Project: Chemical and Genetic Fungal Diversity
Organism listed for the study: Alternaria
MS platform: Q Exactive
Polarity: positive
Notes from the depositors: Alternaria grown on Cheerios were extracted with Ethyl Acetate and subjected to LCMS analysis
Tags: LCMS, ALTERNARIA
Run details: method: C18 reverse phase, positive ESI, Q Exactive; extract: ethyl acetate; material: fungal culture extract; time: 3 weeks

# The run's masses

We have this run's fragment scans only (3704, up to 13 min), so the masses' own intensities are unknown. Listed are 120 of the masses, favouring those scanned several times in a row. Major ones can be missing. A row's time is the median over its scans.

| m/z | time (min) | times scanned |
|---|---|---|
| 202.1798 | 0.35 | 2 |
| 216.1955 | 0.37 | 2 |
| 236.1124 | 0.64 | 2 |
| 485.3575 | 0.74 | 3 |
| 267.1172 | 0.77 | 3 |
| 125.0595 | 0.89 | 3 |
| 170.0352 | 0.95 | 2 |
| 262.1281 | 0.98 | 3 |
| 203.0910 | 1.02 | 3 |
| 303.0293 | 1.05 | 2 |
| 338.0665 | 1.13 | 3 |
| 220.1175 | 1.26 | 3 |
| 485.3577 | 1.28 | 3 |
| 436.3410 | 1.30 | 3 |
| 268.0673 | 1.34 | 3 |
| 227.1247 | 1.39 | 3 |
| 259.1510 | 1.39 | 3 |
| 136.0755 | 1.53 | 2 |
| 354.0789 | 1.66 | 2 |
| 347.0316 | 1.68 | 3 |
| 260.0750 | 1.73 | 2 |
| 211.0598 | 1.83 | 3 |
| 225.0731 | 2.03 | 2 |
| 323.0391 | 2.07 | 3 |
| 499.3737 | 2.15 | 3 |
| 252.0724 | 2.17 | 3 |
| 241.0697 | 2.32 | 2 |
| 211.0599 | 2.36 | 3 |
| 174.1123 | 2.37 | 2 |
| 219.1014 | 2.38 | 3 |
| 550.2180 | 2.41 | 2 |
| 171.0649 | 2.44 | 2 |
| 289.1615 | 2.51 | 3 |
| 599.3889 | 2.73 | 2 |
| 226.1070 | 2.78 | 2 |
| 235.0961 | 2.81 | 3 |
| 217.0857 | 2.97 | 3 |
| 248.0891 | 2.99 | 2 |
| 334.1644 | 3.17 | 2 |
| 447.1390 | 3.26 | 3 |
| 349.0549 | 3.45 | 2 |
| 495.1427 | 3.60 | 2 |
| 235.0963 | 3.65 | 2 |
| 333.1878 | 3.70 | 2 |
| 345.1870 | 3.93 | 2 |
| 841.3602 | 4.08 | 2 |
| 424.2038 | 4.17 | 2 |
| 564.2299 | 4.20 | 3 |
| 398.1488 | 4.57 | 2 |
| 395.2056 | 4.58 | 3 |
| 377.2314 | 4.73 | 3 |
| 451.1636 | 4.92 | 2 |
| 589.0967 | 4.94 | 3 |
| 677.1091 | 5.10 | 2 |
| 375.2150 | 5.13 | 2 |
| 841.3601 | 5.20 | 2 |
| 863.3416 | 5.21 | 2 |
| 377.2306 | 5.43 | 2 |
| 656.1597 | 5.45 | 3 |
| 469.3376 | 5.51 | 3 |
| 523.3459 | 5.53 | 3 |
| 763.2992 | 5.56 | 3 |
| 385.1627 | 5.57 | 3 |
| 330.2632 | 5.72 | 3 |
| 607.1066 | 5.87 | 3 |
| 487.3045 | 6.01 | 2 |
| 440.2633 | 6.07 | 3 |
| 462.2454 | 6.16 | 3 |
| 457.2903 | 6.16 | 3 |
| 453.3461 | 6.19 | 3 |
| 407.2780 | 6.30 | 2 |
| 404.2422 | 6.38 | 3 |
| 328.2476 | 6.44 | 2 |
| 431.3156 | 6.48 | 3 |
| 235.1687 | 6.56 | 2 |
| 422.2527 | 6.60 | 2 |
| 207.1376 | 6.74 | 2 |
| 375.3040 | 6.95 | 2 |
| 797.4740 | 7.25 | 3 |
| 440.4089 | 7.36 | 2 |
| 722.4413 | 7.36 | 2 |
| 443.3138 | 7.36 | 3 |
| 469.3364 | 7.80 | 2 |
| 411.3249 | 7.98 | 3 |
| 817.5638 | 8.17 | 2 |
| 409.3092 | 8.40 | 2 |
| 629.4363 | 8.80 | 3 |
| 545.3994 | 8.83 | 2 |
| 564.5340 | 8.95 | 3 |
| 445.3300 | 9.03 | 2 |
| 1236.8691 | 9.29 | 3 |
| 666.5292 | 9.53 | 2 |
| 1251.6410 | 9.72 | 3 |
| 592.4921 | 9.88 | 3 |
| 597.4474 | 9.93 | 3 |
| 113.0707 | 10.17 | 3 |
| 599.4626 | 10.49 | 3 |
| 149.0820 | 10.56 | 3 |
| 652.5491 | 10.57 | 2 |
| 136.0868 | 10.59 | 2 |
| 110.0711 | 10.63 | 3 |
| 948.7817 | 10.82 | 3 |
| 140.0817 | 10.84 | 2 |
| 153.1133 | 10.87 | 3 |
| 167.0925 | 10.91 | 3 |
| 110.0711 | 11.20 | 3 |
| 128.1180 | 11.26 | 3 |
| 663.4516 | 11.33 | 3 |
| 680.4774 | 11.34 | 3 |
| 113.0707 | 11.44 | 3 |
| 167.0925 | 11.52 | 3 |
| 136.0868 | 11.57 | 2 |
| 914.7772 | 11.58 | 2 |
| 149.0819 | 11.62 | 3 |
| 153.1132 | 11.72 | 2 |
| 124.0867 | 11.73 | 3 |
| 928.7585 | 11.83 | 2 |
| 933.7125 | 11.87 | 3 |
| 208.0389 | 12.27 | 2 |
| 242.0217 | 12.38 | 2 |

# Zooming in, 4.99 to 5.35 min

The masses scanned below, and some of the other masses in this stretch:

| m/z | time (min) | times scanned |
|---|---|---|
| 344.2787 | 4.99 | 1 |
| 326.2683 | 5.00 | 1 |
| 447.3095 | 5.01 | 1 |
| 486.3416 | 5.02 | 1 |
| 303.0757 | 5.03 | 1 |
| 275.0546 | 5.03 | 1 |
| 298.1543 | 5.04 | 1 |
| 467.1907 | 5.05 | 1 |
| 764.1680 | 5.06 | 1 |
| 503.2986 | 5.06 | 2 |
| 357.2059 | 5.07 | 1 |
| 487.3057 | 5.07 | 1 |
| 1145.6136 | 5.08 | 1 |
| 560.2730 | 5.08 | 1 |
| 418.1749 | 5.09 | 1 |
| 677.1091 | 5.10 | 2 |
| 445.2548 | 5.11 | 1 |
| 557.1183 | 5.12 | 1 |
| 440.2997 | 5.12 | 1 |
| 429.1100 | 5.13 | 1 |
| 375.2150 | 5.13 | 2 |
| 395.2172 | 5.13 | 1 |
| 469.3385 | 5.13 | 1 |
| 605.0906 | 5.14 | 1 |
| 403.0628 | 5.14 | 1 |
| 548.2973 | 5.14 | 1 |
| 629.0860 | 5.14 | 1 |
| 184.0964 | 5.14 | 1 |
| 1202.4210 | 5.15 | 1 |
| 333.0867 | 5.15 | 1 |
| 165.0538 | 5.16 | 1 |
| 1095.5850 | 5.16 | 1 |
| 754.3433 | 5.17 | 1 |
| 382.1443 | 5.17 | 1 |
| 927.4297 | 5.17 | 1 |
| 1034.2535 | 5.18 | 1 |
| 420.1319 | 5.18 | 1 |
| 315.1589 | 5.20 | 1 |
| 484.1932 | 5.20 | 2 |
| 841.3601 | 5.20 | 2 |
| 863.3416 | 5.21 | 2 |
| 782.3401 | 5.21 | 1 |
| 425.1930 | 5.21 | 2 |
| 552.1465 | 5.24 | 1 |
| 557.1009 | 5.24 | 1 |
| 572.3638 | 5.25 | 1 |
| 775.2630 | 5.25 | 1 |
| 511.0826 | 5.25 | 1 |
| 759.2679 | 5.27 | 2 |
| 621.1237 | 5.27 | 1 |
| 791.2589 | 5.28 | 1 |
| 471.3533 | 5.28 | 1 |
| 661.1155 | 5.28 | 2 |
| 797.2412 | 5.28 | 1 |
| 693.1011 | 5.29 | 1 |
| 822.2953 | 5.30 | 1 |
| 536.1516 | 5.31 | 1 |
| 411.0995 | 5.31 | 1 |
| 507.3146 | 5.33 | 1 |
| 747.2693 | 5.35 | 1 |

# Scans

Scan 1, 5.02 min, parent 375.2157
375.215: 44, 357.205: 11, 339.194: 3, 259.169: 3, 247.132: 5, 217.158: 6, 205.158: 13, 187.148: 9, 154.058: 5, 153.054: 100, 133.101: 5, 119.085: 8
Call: Composition C22H31O5+; not identified further.
Annotated peaks:
- 119.085 = C9H11+
- 133.101 = C10H13+
- 153.054 = C8H9O3+
- 187.148 = C14H19+
- 205.158 = C14H21O+
- 217.158 = C15H21O+
- 247.132 = C15H19O3+
- 357.205 = C22H29O4+ (loss of H2O)
- 375.215 = C22H31O5+ precursor

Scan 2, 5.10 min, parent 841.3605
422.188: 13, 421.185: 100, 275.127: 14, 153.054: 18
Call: Best ion formula, uncertain: C44H57O16+. Another ion of the same compound would help confirm this.
Annotated peaks:
- 153.054 = C8H9O3+
- 275.127 = C16H19O4+
- 421.185 = C22H29O8+

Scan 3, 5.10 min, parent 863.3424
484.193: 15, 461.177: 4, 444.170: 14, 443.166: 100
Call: Ion C44H56NaO16+, likely [2M+Na]+ of C22H28O8; structure open. Another ion of the same compound would help confirm this.
Annotated peaks:
- 443.166 = C22H28NaO8+
- 461.177 = C22H30NaO9+
- 484.193 = C23H32O11+•

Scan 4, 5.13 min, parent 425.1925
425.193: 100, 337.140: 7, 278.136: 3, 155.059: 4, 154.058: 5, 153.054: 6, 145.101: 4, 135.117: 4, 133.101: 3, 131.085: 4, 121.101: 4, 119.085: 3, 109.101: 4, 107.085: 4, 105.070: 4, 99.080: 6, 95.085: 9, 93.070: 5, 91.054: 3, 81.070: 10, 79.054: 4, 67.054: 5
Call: Best ion formula, uncertain: C23H30NaO6+. This scan alone may not settle the call.
Annotated peaks:
- 67.054 = C5H7+
- 79.054 = C6H7+
- 81.070 = C6H9+
- 91.054 = C7H7+
- 93.070 = C7H9+
- 95.085 = C7H11+
- 99.080 = C6H11O+
- 105.070 = C8H9+
- 107.085 = C8H11+
- 109.101 = C8H13+
- 119.085 = C9H11+
- 121.101 = C9H13+
- 131.085 = C10H11+
- 133.101 = C10H13+
- 135.117 = C10H15+
- 145.101 = C11H13+
- 153.054 = C8H9O3+
- 337.140 = C19H22NaO4+ (loss of C4H8O2)
- 425.193 = C23H30NaO6+ precursor

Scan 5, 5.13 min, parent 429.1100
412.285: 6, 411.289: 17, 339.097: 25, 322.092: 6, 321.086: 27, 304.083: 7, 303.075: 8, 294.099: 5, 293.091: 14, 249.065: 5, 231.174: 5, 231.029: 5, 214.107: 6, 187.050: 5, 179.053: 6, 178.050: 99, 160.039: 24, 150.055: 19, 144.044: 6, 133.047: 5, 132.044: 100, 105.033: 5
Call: Best ion formula, uncertain: C21H21N2O6S+.
Annotated peaks:
- 105.033 = C7H5O+
- 132.044 = C8H6NO+
- 144.044 = C9H6NO+
- 150.055 = C8H8NO2+
- 160.039 = C9H6NO2+
- 178.050 = C9H8NO3+
- 187.050 = C10H7N2O2+
- 231.029 = C12H7O5+
- 249.065 = C15H9N2O2+
- 293.091 = C17H13N2O3+
- 303.075 = C18H11N2O3+
- 321.086 = C18H13N2O4+
- 339.097 = C18H15N2O5+ (loss of C3H6OS)

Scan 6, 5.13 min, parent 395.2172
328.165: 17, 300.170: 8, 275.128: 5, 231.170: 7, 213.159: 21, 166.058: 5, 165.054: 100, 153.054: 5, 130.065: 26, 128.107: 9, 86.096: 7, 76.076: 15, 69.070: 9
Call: Low-mass fragments fit 153.054 C8H9O3+, 130.065 C9H8N+, 128.107 C7H14NO+, 86.096 C5H12N+, 76.076 C3H10NO+, 69.070 C5H9+. Ranked ion formulas (unconfirmed): C20H31N2O6+, score 0.37. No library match.

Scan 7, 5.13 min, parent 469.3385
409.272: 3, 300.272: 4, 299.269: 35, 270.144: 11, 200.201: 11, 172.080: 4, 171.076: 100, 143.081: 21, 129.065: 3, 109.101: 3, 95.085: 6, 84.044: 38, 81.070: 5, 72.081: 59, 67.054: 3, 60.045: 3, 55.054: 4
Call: Best ion formula, uncertain: C24H45N4O5+.
Annotated peaks:
- 72.081 = C4H10N+
- 81.070 = C6H9+
- 84.044 = C4H6NO+
- 95.085 = C7H11+
- 143.081 = C6H11N2O2+
- 171.076 = C7H11N2O3+
- 200.201 = C12H26NO+
- 270.144 = C12H20N3O4+
- 299.269 = C17H35N2O2+
Chance of each structure for C24H44N4O5 [M+H]+:
- CCCCCCCCCCCC(=O)NC(=O)C(NC(=O)C(CCC(N)=O)NC(C)=O)C(C)C (in silico) 12%
- not listed 88%

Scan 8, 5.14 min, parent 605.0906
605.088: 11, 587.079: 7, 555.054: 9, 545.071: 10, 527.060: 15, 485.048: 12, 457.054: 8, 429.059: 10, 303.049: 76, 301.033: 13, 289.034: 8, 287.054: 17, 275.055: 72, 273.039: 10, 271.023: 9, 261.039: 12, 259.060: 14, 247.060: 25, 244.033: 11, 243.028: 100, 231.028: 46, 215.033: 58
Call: Composition C30H21O14+; not identified further.
Annotated peaks:
- 215.033 = C12H7O4+
- 231.028 = C12H7O5+
- 243.028 = C13H7O5+
- 247.060 = C13H11O5+
- 259.060 = C14H11O5+
- 261.039 = C13H9O6+
- 273.039 = C14H9O6+
- 275.055 = C14H11O6+
- 287.054 = C15H11O6+
- 289.034 = C14H9O7+
- 301.033 = C15H9O7+
- 303.049 = C15H11O7+
- 429.059 = C24H13O8+
- 457.054 = C25H13O9+
- 527.060 = C28H15O11+ (loss of C2H6O3)
- 545.071 = C28H17O12+ (loss of C2H4O2)
- 555.054 = C29H15O12+
- 587.079 = C30H19O13+ (loss of H2O)
- 605.088 = C30H21O14+ precursor

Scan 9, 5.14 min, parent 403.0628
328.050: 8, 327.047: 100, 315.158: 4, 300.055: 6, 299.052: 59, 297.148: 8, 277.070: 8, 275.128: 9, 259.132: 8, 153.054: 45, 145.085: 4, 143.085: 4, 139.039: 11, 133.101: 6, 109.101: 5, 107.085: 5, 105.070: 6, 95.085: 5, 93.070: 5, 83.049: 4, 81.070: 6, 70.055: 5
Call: Best ion formula, uncertain: C17H16NaO10+.
Annotated peaks:
- 81.070 = C6H9+
- 83.049 = C5H7O+
- 93.070 = C7H9+
- 95.085 = C7H11+
- 105.070 = C8H9+
- 107.085 = C8H11+
- 133.101 = C10H13+
- 139.039 = C7H7O3+
- 143.085 = C11H11+
- 153.054 = C8H9O3+
- 277.070 = C14H13O6+
- 299.052 = C14H12NaO6+
- 327.047 = C15H12NaO7+ (loss of C2H4O3)

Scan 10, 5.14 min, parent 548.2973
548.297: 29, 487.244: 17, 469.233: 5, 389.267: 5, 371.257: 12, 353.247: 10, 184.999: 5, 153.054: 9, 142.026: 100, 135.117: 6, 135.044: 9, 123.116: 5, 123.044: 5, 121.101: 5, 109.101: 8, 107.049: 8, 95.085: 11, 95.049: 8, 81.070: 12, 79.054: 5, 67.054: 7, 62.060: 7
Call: Likely AKML D, CC1CCCC=CCCCCCCCCC(O)C(O)C2OC2C(OP(=O)(O)OCCN)CC=CC(=O)O1 (C26H46NO9P, [M+H]+).
Annotated peaks:
- 62.060 = C2H8NO+
- 67.054 = C5H7+
- 79.054 = C6H7+
- 81.070 = C6H9+
- 95.049 = C6H7O+
- 95.085 = C7H11+
- 107.049 = C7H7O+
- 109.101 = C8H13+
- 121.101 = C9H13+
- 123.044 = C7H7O2+
- 123.116 = C9H15+
- 135.044 = C8H7O2+
- 135.117 = C10H15+
- 142.026 = C2H9NO4P+
- 153.054 = C8H9O3+
- 184.999 = C7H6O4P+
- 353.247 = C24H33O2+
- 371.257 = C24H35O3+
- 389.267 = C24H37O4+
- 469.233 = C24H38O7P+
- 487.244 = C24H40O8P+ (loss of C2H7NO)
- 548.297 = C26H47NO9P+ precursor
Chance of each structure for C26H46NO9P [M+H]+:
- AKML D, CC1CCCC=CCCCCCCCCC(O)C(O)C2OC2C(OP(=O)(O)OCCN)CC=CC(=O)O1 73%
- not listed 27%

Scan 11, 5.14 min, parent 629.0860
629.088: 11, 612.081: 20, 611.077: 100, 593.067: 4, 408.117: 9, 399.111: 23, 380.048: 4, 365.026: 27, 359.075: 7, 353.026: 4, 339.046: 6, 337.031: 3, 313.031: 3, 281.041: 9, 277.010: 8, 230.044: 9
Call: Likely Nc1cc(N)c(N=Nc2cc(S(=O)(=O)O)ccc2O)cc1N=Nc1ccc(Nc2ccc([N+](=O)[O-])cc2S(=O)(=O)O)cc1 (C24H20N8O9S2, [M+H]+).
Annotated peaks:
- 611.077 = C24H19N8O8S2+ (loss of H2O)
- 629.088 = C24H21N8O9S2+ precursor
Chance of each structure for C24H20N8O9S2 [M+H]+:
- Nc1cc(N)c(N=Nc2cc(S(=O)(=O)O)ccc2O)cc1N=Nc1ccc(Nc2ccc([N+](=O)[O-])cc2S(=O)(=O)O)cc1 71%
- not listed 29%

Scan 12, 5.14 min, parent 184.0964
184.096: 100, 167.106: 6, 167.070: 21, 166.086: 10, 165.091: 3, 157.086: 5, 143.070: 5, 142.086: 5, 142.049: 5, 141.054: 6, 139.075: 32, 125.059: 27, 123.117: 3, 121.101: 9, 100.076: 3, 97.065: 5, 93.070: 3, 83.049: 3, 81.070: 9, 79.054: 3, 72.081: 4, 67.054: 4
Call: Ion C9H14NO3+, likely [M+H]+ of C9H13NO3; structure open.
Annotated peaks:
- 67.054 = C5H7+
- 72.081 = C4H10N+
- 79.054 = C6H7+
- 81.070 = C6H9+
- 83.049 = C5H7O+
- 93.070 = C7H9+ (loss of C2H5NO3)
- 97.065 = C6H9O+ (loss of C3H5NO2)
- 100.076 = C5H10NO+ (loss of C4H4O2)
- 125.059 = C7H9O2+ (loss of C2H5NO)
- 139.075 = C8H11O2+ (loss of CH3NO)
- 141.054 = C7H9O3+ (loss of C2H5N)
- 142.049 = C6H8NO3+ (loss of C3H6)
- 142.086 = C7H12NO2+ (loss of C2H2O)
- 143.070 = C7H11O3+ (loss of C2H3N)
- 157.086 = C8H13O3+ (loss of HCN)
- 166.086 = C9H12NO2+ (loss of H2O)
- 167.070 = C9H11O3+ (loss of NH3)
- 184.096 = C9H14NO3+ precursor
Chance of each structure for C9H13NO3 [M+H]+:
- 3-Aipta, CC(=O)C1=C(O)C(C(C)C)NC1=O 20%
- not listed 80%

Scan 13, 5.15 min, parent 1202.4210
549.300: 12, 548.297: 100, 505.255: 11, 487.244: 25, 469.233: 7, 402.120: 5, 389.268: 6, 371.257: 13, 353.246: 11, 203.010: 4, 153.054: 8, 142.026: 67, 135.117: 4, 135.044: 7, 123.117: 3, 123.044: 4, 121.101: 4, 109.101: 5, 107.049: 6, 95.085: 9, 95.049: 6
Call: Low-mass fragments fit 153.054 C8H9O3+, 107.049 C7H7O+, 95.085 C7H11+, 95.049 C6H7O+. No formula scored well. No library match.

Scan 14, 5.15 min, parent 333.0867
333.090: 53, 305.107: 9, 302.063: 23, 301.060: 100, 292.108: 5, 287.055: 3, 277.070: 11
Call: Losses from the precursor: CH4O to 301.060. Ranked ion formulas (unconfirmed): C19H13N2O4+, score 0.28. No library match.

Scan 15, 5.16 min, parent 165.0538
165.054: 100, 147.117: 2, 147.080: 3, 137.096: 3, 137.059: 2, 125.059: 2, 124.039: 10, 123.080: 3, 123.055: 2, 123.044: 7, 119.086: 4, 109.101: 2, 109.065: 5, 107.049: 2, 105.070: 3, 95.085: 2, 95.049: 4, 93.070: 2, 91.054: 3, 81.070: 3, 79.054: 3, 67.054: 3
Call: Best ion formula, uncertain: C9H9O3+.
Annotated peaks:
- 67.054 = C5H7+ (loss of C4H2O3)
- 79.054 = C6H7+ (loss of C3H2O3)
- 81.070 = C6H9+ (loss of C3O3)
- 91.054 = C7H7+ (loss of C2H2O3)
- 93.070 = C7H9+ (loss of C2O3)
- 95.049 = C6H7O+ (loss of C3H2O2)
- 107.049 = C7H7O+ (loss of C2H2O2)
- 109.065 = C7H9O+ (loss of C2O2)
- 123.044 = C7H7O2+ (loss of C2H2O)
- 137.059 = C8H9O2+ (loss of CO)
- 165.054 = C9H9O3+ precursor

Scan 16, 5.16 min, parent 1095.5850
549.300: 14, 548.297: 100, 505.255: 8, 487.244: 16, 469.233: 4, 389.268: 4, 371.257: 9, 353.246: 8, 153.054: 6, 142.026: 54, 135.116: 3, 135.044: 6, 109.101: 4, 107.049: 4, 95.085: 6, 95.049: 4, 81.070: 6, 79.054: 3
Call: Comes out with scan 10, and the two masses fit one molecule, C26H46NO9P, as [M+H]+ there and [2M+H]+ here. The ion is then C52H93N2O18P2+.

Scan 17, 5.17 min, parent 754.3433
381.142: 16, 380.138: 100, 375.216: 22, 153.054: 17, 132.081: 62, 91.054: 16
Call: Low-mass fragments fit 153.054 C8H9O3+, 132.081 C9H10N+, 91.054 C7H7+. Ranked ion formulas (unconfirmed): C40H52NO13+, score 0.09. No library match.

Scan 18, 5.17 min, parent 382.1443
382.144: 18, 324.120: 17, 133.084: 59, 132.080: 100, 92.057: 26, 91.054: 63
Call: Low-mass fragments fit 132.080 C9H10N+, 91.054 C7H7+. Ranked ion formulas (unconfirmed): C13H24N3O10+, score 0.10. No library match.

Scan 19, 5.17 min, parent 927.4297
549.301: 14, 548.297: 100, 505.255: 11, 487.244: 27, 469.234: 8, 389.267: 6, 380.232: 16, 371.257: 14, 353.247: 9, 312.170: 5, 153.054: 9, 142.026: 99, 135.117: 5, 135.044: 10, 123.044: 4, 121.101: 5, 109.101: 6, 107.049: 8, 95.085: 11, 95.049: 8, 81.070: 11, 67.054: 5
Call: Low-mass fragments fit 153.054 C8H9O3+, 109.101 C8H13+, 107.049 C7H7O+, 95.085 C7H11+, 95.049 C6H7O+, 81.070 C6H9+, 67.054 C5H7+. No formula scored well. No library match.

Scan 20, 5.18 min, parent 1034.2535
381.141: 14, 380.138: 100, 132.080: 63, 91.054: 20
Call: Low-mass fragments fit 132.080 C9H10N+, 91.054 C7H7+. No formula scored well. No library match.

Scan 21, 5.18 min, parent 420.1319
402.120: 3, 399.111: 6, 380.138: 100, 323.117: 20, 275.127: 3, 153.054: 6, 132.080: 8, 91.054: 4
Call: Low-mass fragments fit 153.054 C8H9O3+, 132.080 C9H10N+. Ranked ion formulas (unconfirmed): C17H28NO7P2+, score 0.41. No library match.

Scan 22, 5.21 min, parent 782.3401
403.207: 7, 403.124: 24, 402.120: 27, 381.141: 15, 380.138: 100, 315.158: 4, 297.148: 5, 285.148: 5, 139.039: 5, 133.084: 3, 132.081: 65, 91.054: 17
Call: Low-mass fragments fit 139.039 C7H7O3+, 132.081 C9H10N+, 91.054 C7H7+. No formula scored well. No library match.

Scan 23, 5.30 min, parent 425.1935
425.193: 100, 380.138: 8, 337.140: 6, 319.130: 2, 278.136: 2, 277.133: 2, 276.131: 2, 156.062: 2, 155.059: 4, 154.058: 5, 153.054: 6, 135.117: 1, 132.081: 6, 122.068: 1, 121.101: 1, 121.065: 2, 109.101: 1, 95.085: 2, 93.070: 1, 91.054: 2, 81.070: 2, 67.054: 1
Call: Best ion formula, uncertain: C23H30NaO6+. This scan alone may not settle the call.

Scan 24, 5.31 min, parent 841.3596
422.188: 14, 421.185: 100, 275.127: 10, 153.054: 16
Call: This mass peaks at the same time as that of scan 3, and together they fit one molecule, C22H28O8, as [2M+Na]+ there and [2M+H]+ here. So this ion is probably C44H57O16+.
Annotated peaks:
- 153.054 = C8H9O3+
- 275.127 = C16H19O4+
- 421.185 = C22H29O8+

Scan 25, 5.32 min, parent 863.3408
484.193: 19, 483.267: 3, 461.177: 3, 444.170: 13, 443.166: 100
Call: Best ion formula, uncertain: C44H56NaO16+. Another ion of the same compound would help confirm this.
Annotated peaks:
- 443.166 = C22H28NaO8+
- 484.193 = C23H32O11+•

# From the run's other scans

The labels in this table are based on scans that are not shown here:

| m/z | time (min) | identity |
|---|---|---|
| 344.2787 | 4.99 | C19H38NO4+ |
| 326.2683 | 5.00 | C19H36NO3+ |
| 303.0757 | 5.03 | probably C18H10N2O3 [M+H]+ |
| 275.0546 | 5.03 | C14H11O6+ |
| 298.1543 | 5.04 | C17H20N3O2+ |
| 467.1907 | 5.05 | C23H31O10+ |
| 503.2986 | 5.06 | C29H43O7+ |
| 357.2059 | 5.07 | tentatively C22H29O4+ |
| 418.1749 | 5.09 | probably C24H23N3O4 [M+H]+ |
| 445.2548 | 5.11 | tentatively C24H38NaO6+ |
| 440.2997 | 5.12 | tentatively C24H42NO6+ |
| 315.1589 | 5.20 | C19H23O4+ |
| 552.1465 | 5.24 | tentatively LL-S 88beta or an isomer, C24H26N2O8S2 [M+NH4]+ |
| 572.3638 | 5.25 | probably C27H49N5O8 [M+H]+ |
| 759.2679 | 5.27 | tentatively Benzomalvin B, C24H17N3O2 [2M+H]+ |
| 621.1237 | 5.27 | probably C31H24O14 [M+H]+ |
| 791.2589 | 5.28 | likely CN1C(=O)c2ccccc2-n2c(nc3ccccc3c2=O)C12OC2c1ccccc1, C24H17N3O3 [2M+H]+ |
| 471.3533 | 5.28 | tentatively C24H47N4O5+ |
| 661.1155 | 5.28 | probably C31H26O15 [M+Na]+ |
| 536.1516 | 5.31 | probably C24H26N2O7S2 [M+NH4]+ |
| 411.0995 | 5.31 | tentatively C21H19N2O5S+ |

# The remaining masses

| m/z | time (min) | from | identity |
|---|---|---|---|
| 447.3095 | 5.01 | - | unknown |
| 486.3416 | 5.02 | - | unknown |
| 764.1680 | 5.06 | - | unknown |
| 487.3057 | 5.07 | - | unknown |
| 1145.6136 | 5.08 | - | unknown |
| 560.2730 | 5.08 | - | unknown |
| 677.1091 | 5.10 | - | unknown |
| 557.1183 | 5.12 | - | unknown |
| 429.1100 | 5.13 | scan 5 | tentatively C21H21N2O6S+ |
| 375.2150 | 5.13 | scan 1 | C22H31O5+ |
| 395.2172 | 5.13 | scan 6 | unknown |
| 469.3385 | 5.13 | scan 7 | tentatively C24H45N4O5+ |
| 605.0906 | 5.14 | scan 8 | C30H21O14+ |
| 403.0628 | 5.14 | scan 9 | tentatively C17H16NaO10+ |
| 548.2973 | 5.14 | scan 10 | likely AKML D, C26H46NO9P [M+H]+ |
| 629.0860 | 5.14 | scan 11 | likely Nc1cc(N)c(N=Nc2cc(S(=O)(=O)O)ccc2O)cc1N=Nc1ccc(Nc2ccc([N+](=O)[O-])cc2S(=O)(=O)O)cc1, C24H20N8O9S2 [M+H]+ |
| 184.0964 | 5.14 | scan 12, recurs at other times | probably C9H13NO3 [M+H]+ (perhaps background, or a peak's tail) |
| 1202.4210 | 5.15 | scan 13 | unknown |
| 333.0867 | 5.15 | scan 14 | unknown |
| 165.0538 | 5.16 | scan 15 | tentatively C9H9O3+ |
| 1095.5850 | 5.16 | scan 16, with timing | probably [2M+H]+ of the molecule that gives 548.2973 (likely AKML D) |
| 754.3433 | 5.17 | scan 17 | unknown |
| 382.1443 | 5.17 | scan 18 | unknown |
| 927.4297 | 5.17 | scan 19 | unknown |
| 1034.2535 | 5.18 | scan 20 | unknown |
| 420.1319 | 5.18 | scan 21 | unknown |
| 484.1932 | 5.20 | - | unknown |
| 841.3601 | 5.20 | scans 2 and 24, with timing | probably [2M+H]+ of the molecule that gives 863.3416 (C22H28O8) |
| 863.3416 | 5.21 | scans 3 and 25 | probably C22H28O8 [2M+Na]+ |
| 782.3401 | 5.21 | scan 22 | unknown |
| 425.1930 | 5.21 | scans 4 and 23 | tentatively C23H30NaO6+ |
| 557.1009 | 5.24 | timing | probably [M+Na]+ of the molecule that gives 552.1465 (tentatively LL-S 88beta or an isomer) |
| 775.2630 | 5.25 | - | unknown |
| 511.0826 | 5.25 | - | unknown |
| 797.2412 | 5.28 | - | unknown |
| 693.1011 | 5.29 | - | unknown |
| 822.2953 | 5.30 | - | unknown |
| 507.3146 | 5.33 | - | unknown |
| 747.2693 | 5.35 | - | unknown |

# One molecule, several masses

- At 5.14 min, 2 masses probably come from one molecule, likely AKML D (C26H46NO9P): 548.2973 [M+H]+ and 1095.5850 [2M+H]+.
- At 5.21 min, 2 masses probably come from one molecule, C22H28O8: 863.3416 [2M+Na]+ and 841.3601 [2M+H]+.
- At 5.24 min, 2 masses probably come from one molecule, tentatively LL-S 88beta or an isomer (C24H26N2O8S2): 552.1465 [M+NH4]+ and 557.1009 [M+Na]+.